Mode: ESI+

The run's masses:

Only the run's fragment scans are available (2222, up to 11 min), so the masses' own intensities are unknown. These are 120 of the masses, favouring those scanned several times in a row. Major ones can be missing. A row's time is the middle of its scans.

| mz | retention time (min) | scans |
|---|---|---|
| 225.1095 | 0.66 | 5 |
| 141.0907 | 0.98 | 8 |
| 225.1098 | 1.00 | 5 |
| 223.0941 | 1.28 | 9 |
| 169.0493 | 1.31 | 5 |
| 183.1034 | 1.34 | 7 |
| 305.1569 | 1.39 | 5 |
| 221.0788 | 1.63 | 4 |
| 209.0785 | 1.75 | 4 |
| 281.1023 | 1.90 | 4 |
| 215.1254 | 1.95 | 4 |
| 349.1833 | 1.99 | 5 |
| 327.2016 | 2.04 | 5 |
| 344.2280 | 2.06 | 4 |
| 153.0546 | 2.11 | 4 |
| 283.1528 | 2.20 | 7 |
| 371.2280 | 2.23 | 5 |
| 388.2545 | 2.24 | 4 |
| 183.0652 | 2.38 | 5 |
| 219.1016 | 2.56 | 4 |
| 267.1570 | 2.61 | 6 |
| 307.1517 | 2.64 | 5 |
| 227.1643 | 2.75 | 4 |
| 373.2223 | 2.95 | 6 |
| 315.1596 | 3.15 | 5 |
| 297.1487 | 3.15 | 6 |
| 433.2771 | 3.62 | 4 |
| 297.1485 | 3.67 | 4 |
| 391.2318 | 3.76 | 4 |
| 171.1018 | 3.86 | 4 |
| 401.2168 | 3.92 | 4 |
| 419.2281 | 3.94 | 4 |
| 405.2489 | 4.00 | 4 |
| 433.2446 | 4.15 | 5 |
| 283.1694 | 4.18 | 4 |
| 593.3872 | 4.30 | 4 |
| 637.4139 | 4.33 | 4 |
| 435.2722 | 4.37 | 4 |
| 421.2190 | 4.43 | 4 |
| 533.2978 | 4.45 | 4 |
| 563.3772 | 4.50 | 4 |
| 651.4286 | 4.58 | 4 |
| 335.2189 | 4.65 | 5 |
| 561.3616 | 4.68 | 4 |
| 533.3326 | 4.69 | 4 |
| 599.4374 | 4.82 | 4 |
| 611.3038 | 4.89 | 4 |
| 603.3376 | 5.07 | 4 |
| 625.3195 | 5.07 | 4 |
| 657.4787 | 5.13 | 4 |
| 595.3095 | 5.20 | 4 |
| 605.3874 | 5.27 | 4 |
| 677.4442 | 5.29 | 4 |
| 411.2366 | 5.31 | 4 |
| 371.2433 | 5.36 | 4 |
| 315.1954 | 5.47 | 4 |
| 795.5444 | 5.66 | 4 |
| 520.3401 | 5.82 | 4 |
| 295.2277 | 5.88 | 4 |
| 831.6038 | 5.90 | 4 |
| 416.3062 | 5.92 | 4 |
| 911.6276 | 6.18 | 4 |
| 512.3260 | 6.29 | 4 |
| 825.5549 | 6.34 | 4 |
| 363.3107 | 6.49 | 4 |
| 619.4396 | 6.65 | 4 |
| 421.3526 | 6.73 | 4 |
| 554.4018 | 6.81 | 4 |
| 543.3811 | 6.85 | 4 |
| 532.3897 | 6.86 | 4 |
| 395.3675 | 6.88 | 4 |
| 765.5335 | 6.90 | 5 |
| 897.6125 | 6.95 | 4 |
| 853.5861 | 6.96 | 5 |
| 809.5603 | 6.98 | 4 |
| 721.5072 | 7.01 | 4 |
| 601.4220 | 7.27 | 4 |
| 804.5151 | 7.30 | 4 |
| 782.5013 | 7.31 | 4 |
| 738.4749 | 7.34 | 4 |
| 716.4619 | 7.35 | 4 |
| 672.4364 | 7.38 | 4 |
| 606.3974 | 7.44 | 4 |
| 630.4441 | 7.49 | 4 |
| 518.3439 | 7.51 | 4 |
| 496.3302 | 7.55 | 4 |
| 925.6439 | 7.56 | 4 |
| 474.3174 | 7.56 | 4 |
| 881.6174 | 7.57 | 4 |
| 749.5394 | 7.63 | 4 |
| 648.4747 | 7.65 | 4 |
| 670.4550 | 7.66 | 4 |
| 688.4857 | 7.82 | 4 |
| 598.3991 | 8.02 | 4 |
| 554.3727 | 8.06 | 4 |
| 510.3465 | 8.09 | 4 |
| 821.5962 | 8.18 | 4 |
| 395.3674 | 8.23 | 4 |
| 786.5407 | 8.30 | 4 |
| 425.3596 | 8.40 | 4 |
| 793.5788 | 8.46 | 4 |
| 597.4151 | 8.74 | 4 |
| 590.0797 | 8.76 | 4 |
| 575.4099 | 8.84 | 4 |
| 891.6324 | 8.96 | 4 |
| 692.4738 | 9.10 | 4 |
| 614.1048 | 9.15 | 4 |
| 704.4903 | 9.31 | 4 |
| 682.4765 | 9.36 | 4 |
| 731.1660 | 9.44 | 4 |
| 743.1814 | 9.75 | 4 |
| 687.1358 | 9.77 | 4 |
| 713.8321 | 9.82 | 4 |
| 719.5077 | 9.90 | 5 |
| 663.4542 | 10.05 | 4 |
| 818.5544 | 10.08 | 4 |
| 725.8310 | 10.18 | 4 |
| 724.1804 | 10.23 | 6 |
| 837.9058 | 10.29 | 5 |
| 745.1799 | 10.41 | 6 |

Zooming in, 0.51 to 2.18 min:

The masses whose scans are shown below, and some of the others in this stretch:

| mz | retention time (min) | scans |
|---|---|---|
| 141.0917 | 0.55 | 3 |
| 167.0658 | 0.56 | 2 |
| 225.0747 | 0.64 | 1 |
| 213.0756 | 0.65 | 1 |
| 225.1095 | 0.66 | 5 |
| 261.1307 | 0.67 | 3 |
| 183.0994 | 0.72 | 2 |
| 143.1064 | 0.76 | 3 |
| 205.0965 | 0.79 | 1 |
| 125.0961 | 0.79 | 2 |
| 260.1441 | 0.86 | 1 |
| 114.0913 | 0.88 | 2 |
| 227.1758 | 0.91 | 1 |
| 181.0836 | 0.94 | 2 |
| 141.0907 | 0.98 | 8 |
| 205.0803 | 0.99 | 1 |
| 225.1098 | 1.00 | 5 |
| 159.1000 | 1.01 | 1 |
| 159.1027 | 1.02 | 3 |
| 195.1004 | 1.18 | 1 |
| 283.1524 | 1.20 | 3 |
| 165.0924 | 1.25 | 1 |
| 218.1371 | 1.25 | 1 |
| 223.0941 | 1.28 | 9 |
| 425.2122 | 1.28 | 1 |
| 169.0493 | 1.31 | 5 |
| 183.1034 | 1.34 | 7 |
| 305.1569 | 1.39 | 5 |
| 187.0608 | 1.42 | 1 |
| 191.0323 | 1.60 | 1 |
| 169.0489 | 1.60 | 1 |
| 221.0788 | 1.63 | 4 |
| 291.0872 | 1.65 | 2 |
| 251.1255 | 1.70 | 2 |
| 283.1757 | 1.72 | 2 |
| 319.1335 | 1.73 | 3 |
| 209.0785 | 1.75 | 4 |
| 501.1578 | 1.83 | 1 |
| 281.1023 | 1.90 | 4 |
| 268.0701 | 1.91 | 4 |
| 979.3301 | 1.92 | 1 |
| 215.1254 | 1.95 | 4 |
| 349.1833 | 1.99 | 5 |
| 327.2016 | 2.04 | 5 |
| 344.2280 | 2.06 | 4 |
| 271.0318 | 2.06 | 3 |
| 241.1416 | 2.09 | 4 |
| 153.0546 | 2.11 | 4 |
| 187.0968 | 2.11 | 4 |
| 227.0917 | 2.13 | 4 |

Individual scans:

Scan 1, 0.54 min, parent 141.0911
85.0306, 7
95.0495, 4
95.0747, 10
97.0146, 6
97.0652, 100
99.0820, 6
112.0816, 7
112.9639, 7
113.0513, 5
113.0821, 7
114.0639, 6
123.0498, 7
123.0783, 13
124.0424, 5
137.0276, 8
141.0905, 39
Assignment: Composition C8H13O2+; not identified further. A better scan would help confirm this. Confidence 0.95.
Peak assignments:
95.0495 C6H7O+
97.0652 C6H9O+
141.0905 C8H13O2+ precursor

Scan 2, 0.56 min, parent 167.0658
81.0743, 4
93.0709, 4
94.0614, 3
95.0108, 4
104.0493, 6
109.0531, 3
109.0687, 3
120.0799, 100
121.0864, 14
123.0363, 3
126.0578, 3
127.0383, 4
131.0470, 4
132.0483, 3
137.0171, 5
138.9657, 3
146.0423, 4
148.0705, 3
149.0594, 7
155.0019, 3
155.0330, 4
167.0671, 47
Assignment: Unknown.

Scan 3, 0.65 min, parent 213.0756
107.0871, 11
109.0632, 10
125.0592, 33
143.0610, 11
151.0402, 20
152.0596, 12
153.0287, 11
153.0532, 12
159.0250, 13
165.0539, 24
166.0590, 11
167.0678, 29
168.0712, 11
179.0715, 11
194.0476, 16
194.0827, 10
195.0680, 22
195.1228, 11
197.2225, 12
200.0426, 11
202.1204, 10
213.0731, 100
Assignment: Small ions: 153.0287 C6H5N2O3+, 143.0610 C9H7N2+.

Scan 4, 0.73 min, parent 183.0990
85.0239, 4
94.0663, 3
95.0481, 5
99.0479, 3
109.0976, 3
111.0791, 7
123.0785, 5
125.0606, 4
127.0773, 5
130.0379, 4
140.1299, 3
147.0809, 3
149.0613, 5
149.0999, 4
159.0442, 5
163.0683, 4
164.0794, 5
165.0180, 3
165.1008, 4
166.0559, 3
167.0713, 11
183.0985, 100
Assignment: Reads as inorganic or metal-containing ion. A better scan would help confirm this. Confidence 0.72.

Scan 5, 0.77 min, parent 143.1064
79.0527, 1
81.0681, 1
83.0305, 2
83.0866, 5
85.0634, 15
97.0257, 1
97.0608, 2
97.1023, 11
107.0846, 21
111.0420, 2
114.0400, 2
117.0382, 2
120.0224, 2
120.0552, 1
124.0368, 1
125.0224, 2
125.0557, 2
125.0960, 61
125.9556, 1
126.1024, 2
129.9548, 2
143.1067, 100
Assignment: Ion C8H15O2+, likely [M+H]+ of C8H14O2; structure open. A better scan would help confirm this. Confidence 0.92.
Structure candidates for C8H14O2 [M+H]+, most likely first:
9% gamma-Octanolactone, CCCCC1CCC(=O)O1
4% 3,6-Octanedione, CCC(=O)CCC(=O)CC
3% 6-methylheptane-2,5-dione, CC(=O)CCC(=O)C(C)C
3% 3-methylheptane-2,6-dione, CC(=O)CCC(C)C(C)=O
3% 2,5-Octanedione, CCCC(=O)CCC(C)=O
78% something else
Peak assignments:
107.0846 C8H11+
125.0960 C8H13O+
143.1067 C8H15O2+ precursor

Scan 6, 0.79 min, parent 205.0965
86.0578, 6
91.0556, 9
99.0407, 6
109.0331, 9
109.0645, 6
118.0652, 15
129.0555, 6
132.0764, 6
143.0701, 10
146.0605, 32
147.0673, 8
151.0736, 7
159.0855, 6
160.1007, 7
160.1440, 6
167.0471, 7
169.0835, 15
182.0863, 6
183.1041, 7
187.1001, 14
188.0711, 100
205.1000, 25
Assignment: Ion C11H13N2O2+, likely [M+H]+ of C11H12N2O2; structure open. Confidence 0.88.
Structure candidates for C11H12N2O2 [M+H]+, most likely first:
29% Tryptophan, NC(Cc1c[nH]c2ccccc12)C(=O)O
6% 2-(1H-indol-3-ylmethylamino)acetic acid, O=C(O)CNCc1c[nH]c2ccccc12
65% something else
Peak assignments:
109.0645 C7H9O+
118.0652 C8H8N+
146.0605 C9H8NO+
188.0711 C11H10NO2+

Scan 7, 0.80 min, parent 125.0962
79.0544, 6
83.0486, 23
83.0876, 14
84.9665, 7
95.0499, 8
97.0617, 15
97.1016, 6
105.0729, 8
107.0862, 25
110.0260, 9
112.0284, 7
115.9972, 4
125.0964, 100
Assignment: Comes out with scan 5, and together they fit one molecule, C8H14O2, as [M+H]+ there and [M+H-H2O]+ here. The ion is then C8H13O+.
Structure candidates for C8H12O [M+H]+, most likely first:
29% 2-butylfuran, CCCCc1ccco1
9% 2,3-Dimethyl-2-cyclohexen-1-one, CC1=C(C)C(=O)CCC1
5% 1-Acetyl-1-cyclohexene, CC(=O)C1=CCCCC1
3% 4-prop-2-enylcyclopenten-1-ol, C=CCC1CC=C(O)C1
54% something else
Peak assignments:
79.0544 C6H7+
83.0486 C5H7O+
95.0499 C6H7O+
97.1016 C7H13+
107.0862 C8H11+
125.0964 C8H13O+ precursor

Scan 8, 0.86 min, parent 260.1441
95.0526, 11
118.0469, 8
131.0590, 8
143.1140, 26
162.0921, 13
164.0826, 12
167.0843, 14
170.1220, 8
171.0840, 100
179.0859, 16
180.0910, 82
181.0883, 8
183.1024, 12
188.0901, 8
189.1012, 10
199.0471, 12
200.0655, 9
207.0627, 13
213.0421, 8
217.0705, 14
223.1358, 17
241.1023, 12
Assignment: Unassigned.

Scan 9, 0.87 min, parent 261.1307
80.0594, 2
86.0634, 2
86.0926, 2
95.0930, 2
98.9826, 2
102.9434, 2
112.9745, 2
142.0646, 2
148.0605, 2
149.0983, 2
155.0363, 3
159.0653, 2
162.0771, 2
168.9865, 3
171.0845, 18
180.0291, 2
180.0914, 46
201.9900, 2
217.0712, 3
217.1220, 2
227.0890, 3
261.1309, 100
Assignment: Composition C10H22NaO6+; not identified further. This ion alone may not settle the call.

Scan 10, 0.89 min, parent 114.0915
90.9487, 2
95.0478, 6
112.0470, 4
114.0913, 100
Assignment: Composition C6H12NO+; not identified further.

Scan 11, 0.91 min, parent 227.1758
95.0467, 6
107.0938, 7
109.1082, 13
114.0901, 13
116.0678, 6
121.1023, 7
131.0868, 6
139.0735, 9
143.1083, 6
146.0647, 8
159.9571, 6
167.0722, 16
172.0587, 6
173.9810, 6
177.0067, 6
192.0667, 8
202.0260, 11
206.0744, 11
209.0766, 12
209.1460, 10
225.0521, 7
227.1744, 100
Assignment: Best ion formula, uncertain: C12H23N2O2+. A better scan would help confirm this.

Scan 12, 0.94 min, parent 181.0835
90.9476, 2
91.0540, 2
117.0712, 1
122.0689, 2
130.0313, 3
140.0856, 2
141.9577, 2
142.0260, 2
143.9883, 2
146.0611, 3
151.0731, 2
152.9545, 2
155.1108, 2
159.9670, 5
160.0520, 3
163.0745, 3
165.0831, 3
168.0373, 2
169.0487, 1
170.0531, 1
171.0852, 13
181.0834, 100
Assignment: Best ion formula, uncertain: C8H14NaO3+. A better scan would help confirm this.

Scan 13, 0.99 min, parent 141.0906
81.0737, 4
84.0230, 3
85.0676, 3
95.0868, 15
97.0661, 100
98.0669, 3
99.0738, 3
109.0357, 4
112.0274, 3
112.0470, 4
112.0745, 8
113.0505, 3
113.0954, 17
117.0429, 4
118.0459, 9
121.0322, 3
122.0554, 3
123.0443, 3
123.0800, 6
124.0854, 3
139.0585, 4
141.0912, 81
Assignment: Composition C8H13O2+; not identified further. A better scan would help confirm this.

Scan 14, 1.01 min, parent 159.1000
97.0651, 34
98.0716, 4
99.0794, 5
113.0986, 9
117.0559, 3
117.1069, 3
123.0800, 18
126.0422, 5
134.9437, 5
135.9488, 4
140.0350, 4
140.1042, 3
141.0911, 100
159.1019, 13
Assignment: Precursor loses 2 H2O to 123.0800. Small ions: 141.0911 C8H13O2+, 97.0651 C6H9O+.

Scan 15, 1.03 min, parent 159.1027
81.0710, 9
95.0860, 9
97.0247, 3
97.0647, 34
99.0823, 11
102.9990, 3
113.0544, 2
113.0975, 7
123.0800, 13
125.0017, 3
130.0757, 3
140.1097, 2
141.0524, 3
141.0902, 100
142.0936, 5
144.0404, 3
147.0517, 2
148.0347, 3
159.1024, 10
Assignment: Precursor loses C2H4O2 to 99.0823. Small ions: 97.0647 C6H9O+, 95.0860 C7H11+.

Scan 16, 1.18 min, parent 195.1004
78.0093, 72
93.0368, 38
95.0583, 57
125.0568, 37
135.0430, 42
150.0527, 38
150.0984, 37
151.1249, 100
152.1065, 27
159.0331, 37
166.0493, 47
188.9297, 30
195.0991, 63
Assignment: Best ion formula, uncertain: C11H15O3+. A better scan would help confirm this.

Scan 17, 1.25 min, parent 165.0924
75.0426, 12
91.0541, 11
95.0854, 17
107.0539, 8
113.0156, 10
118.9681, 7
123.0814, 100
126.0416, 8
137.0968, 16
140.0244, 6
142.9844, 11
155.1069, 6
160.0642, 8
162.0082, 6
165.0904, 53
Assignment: Precursor loses CO to 137.0968, C2H2O to 123.0814. Small ions: 95.0854 C7H11+, 91.0541 C7H7+.

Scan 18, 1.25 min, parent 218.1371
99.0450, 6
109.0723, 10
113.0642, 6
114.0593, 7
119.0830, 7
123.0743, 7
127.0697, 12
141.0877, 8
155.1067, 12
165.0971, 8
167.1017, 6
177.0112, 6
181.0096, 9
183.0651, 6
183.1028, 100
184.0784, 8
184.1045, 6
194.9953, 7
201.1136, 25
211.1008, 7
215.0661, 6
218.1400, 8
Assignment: Small ions: 155.1067 C9H15O2+.

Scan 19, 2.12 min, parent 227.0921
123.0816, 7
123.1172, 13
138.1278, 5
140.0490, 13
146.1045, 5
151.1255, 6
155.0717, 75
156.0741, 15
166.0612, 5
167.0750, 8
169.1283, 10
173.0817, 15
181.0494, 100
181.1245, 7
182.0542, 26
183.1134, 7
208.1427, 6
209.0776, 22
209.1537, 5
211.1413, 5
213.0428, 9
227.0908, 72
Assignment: Ion C11H15O5+, likely [M+H]+ of C11H14O5; structure open.

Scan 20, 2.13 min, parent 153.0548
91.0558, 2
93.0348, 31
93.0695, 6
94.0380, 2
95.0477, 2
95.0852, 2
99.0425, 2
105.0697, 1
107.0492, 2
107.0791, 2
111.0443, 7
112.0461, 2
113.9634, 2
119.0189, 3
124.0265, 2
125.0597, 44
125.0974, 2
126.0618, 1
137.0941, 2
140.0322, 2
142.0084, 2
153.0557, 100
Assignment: Ion C8H9O3+, likely [M+H]+ of C8H8O3; structure open. A better scan would help confirm this. Confidence 0.84.
Structure candidates for C8H8O3 [M+H]+, most likely first:
35% Vanillin, COc1cc(C=O)ccc1O
3% 5-methoxy-4-oxocyclohexa-1,5-diene-1-carbaldehyde, COC1=CC(C=O)=CCC1=O
62% something else
Peak assignments:
107.0492 C7H7O+
111.0443 C6H7O2+
125.0597 C7H9O2+
153.0557 C8H9O3+ precursor

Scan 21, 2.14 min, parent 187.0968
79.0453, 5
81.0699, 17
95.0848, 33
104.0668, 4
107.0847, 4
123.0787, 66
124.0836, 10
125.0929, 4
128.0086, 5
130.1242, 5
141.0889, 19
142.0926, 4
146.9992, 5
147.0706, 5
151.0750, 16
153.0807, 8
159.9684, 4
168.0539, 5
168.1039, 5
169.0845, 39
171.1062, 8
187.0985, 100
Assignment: Precursor loses 2 H2O to 151.0750. Small ions: 95.0848 C7H11+, 81.0699 C6H9+.

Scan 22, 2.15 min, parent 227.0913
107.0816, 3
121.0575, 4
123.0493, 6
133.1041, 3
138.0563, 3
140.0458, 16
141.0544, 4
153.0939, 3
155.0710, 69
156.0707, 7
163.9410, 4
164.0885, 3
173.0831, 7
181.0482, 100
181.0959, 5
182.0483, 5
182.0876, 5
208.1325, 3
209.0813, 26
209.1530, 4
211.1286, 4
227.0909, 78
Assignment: Ion C11H15O5+, likely [M+H]+ of C11H14O5; structure open. Confidence 0.96. Class: Organooxygen compounds.
Structure candidates for C11H14O5 [M+H]+, most likely first:
33% COc1cc(C(=O)CCO)cc(OC)c1O
15% 3-hydroxy-1-(2-hydroxy-4,5-dimethoxyphenyl)propan-1-one, COc1cc(O)c(C(=O)CCO)cc1OC
6% 3-hydroxy-1-(3-hydroxy-4,5-dimethoxyphenyl)propan-1-one, COc1cc(C(=O)CCO)cc(O)c1OC
3% 3-hydroxy-1-(2-hydroxy-4,6-dimethoxyphenyl)propan-1-one, COc1cc(O)c(C(=O)CCO)c(OC)c1
43% something else
Peak assignments:
140.0458 C7H8O3+•
141.0544 C7H9O3+
155.0710 C8H11O3+
209.0813 C11H13O4+
227.0909 C11H15O5+ precursor

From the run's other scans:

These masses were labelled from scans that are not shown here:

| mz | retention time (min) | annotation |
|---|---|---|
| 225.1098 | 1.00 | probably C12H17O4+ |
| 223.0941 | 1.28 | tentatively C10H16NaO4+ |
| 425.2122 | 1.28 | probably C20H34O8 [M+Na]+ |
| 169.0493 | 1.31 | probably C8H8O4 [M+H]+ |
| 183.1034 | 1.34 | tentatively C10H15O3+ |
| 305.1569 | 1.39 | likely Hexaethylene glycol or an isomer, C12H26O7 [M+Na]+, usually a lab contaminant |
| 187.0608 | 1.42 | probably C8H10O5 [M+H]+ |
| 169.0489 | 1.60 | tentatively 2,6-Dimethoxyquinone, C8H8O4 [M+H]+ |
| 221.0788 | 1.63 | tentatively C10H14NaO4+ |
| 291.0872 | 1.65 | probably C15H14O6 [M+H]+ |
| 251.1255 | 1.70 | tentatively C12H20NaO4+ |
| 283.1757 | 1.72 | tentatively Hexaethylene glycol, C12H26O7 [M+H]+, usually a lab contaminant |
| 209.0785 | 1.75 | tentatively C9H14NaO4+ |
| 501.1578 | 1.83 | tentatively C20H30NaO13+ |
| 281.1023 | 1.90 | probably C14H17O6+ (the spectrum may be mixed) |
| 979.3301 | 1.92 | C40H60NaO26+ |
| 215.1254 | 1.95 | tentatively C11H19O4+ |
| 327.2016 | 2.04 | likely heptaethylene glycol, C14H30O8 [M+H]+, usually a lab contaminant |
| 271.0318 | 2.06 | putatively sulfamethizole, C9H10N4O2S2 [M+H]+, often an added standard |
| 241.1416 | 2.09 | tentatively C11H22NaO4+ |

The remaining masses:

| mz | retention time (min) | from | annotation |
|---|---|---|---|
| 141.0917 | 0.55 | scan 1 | probably C8H13O2+ |
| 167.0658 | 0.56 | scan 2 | unassigned |
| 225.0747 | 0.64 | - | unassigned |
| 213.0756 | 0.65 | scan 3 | unassigned |
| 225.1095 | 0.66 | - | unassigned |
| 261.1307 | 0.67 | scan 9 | probably C10H22NaO6+ |
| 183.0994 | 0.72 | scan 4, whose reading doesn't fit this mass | unassigned |
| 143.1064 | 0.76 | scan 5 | probably C8H14O2 [M+H]+ |
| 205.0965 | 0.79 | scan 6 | probably C11H12N2O2 [M+H]+ |
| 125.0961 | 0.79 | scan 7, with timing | probably [M+H-H2O]+ of the molecule that gives 143.1064 (C8H14O2) |
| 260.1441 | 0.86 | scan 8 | unassigned |
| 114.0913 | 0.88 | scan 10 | probably C6H12NO+ |
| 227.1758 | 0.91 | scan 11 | tentatively C12H23N2O2+ |
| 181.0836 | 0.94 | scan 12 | tentatively C8H14NaO3+ |
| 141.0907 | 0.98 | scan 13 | probably C8H13O2+ |
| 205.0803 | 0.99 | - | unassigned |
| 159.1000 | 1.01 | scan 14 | unassigned |
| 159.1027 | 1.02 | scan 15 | unassigned |
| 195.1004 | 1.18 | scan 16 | tentatively C11H15O3+ |
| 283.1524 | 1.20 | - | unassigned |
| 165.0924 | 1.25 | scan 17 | unassigned |
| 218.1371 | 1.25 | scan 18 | unassigned |
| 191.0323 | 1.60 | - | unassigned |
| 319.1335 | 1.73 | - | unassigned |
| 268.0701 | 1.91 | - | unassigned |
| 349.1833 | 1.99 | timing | probably [M+Na]+ of the molecule that gives 327.2016 (likely heptaethylene glycol), usually a lab contaminant |
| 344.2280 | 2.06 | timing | probably [M+NH4]+ of the molecule that gives 327.2016 (likely heptaethylene glycol), usually a lab contaminant |
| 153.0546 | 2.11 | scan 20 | probably C8H8O3 [M+H]+ |
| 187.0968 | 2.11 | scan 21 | unassigned |
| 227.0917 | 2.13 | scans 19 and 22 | probably C11H14O5 [M+H]+ |

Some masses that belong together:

- At 0.76 min, 2 masses probably come from one molecule, C8H14O2: 143.1064 [M+H]+ and 125.0961 [M+H-H2O]+.
- At 2.04 min, 3 masses probably come from one molecule, likely heptaethylene glycol (C14H30O8), usually a lab contaminant: 327.2016 [M+H]+, 349.1833 [M+Na]+ and 344.2280 [M+NH4]+.